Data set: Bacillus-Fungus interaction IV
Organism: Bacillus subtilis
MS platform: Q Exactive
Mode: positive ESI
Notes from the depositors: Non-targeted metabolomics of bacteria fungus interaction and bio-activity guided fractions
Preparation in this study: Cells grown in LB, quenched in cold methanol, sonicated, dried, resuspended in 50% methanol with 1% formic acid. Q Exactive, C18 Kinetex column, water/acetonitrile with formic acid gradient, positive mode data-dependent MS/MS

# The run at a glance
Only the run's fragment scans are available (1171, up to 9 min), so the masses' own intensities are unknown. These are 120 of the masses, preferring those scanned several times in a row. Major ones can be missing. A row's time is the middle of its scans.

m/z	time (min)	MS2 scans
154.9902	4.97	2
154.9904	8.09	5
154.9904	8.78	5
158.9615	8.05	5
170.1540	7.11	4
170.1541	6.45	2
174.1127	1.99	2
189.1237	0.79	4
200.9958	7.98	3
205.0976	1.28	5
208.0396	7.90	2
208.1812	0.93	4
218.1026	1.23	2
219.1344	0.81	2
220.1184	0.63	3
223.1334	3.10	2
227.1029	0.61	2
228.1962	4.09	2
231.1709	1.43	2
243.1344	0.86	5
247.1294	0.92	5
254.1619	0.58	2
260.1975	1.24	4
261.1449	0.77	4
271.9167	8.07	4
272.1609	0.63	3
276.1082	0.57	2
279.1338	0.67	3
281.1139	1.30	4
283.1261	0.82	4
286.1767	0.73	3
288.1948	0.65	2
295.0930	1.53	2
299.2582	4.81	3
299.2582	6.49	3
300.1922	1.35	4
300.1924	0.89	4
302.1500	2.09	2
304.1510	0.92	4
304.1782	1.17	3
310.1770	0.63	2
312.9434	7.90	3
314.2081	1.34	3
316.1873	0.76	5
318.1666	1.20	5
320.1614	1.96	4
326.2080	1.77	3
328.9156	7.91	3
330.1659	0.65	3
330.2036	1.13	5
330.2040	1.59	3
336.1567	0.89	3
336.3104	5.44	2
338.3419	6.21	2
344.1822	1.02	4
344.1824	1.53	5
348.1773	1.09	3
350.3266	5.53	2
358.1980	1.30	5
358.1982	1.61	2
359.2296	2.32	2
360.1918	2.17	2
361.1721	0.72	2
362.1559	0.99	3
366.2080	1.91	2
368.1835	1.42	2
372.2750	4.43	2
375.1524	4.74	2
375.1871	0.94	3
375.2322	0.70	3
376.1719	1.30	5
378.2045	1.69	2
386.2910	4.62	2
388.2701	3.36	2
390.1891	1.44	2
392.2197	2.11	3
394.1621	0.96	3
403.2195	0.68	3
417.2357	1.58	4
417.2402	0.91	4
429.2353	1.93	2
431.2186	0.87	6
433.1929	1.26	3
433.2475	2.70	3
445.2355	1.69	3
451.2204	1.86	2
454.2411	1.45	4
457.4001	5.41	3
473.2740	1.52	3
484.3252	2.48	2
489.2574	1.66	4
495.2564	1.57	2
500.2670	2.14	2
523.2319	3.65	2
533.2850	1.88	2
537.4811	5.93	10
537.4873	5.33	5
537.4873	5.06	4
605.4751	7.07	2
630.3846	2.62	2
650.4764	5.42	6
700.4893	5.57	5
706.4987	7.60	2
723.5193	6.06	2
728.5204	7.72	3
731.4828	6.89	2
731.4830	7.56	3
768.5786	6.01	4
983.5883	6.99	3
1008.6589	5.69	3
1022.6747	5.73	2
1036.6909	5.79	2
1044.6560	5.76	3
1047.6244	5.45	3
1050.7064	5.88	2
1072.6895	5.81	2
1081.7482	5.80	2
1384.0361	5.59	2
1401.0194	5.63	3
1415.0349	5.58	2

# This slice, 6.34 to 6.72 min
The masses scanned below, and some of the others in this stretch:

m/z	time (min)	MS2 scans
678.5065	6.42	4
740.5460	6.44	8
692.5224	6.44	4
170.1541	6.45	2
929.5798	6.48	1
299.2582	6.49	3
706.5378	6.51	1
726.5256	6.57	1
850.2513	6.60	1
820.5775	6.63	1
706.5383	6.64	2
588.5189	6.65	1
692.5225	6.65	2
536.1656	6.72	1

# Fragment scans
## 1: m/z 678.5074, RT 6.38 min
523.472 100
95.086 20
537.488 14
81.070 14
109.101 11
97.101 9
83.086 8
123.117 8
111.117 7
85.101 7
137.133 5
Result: Composition C36H73NO8P+; not identified further. (p = 0.99) Class: Glycerophospholipids.

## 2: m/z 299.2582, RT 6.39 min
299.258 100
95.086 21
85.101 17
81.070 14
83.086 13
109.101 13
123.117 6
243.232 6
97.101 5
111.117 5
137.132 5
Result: Assigned ions: 95.086 C7H11+, 85.101 C6H13+. Composition C18H35O3+; not identified further. May be an in-source fragment. (p = 1.00)

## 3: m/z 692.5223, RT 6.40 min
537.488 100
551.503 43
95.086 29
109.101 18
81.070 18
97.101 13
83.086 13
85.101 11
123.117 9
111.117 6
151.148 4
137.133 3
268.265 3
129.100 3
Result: [M+H]+ of PE 32:0, C37H74NO8P (rule-based lipid annotation).

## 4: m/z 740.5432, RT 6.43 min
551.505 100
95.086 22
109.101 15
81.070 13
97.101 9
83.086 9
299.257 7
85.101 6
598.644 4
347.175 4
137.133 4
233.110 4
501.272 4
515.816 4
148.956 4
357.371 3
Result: PG 32:0, C38H75O10P, [M+NH4]+; phosphatidylglycerol (or its isomer BMP) by its class-specific fragments.

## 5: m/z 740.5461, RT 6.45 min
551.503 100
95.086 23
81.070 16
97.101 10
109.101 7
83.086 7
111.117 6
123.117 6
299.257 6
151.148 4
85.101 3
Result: Level 3: PG 32:0 | C38H75O10P | [M+NH4]+.

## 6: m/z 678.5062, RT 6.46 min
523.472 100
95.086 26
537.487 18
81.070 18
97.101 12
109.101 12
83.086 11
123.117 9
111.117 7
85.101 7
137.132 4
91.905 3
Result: Fragment formulas: 537.487 C34H65O4+, 523.472 C33H63O4+, 95.086 C7H11+, 81.070 C6H9+. Composition C36H73NO8P+; not identified further. (p = 0.99) Class: Glycerophospholipids.

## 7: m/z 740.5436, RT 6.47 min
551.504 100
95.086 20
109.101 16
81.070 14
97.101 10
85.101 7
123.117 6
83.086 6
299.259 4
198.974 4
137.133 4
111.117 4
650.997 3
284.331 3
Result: Peaks explained: 551.504 C35H67O4+, 109.101 C8H13+, 97.101 C7H13+, 95.086 C7H11+, 85.101 C6H13+, 81.070 C6H9+. Level 3: PG 32:0 | C38H75O10P | [M+NH4]+.

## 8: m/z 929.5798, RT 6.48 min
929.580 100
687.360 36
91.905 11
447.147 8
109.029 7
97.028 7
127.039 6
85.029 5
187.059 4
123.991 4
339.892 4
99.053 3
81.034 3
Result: Small ions: 127.039 C6H7O3+, 109.029 C6H5O2+, 85.029 C4H5O2+, 81.034 C5H5O+. No formula scored well. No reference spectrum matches.

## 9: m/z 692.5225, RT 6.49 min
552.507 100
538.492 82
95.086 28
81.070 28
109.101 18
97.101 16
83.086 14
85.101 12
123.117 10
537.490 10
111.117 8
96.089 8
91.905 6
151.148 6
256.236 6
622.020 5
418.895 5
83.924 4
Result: Peaks explained: 109.101 C8H13+, 97.101 C7H13+, 95.086 C7H11+, 81.070 C6H9+. Composition C37H75NO8P+; not identified further. (p = 0.96) Class: Glycerophospholipids.

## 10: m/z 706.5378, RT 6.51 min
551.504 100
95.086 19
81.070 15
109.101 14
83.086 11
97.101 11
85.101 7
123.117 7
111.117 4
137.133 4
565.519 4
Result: Composition C38H77NO8P+; not identified further. (p = 1.00) Class: Glycerophospholipids.

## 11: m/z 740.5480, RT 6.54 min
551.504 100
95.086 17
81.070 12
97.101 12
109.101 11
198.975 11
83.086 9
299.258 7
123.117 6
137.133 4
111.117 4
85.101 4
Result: Level 3: PG 32:0 | C38H75O10P | [M+NH4]+. Sum composition; the individual chains are not resolved.

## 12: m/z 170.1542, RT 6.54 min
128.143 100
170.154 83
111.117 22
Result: Ion C10H20NO+, likely [M+H]+ of C10H19NO; structure open. (p = 0.92)

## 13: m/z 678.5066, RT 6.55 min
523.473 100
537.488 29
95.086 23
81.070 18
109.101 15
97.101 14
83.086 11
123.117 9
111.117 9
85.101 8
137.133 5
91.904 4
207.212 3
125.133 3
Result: Composition C36H73NO8P+; not identified further. (p = 0.99) Class: Glycerophospholipids.

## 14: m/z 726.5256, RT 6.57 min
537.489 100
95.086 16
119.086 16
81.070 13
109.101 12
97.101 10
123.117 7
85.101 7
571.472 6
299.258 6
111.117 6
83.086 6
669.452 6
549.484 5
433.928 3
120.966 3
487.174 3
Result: Level 3: PG 31:0 | C37H73O10P | [M+NH4]+.

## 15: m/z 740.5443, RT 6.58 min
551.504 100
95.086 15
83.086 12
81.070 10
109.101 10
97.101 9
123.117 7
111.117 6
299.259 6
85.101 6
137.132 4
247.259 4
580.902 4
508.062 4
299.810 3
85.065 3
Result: Assigned ions: 551.504 C35H67O4+, 95.086 C7H11+, 83.086 C6H11+. [M+NH4]+ of PG 32:0, C38H75O10P (rule-based lipid annotation). Only the total of carbons and double bonds is known.

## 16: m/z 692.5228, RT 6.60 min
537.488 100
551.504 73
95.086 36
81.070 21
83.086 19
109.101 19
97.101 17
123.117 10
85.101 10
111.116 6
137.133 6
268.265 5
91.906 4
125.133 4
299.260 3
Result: Fragments are those of a phosphatidylethanolamine. Mass fits PE 32:0, C37H74NO8P, as [M+H]+.

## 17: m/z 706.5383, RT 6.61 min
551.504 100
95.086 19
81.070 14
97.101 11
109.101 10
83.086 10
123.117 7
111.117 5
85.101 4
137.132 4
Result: Composition C38H77NO8P+; not identified further. (p = 1.00) Class: Glycerophospholipids.

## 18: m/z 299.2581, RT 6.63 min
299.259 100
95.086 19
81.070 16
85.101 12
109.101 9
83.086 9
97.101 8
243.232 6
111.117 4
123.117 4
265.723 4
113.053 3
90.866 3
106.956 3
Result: Composition C18H35O3+; not identified further. May be an in-source fragment. (p = 1.00)

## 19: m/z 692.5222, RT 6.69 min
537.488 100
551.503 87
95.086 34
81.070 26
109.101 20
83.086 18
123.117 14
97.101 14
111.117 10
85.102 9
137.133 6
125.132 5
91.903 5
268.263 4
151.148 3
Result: Lipid: PE 32:0 (C37H74NO8P, [M+H]+).

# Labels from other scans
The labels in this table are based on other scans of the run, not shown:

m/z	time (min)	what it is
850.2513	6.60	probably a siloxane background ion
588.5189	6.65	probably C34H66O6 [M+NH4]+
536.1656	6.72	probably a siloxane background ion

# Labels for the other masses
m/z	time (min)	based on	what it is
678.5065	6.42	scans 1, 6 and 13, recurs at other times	C36H73NO8P+ (perhaps background, or a peak's tail)
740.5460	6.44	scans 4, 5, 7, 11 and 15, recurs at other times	PG 32:0 or its isomer BMP, C38H75O10P [M+NH4]+ (perhaps background, or a peak's tail)
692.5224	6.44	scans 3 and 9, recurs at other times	PE 32:0, C37H74NO8P [M+H]+ (perhaps background, or a peak's tail)
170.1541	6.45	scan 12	probably C10H19NO [M+H]+
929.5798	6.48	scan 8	unassigned
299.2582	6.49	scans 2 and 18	C18H35O3+
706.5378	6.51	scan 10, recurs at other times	C38H77NO8P+ (perhaps background, or a peak's tail)
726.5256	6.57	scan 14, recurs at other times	PG 31:0 or its isomer BMP, C37H73O10P [M+NH4]+ (perhaps background, or a peak's tail)
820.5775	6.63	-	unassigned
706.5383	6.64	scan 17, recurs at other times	C38H77NO8P+ (perhaps background, or a peak's tail)
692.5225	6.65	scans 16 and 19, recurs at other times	PE 32:0, C37H74NO8P [M+H]+ (perhaps background, or a peak's tail)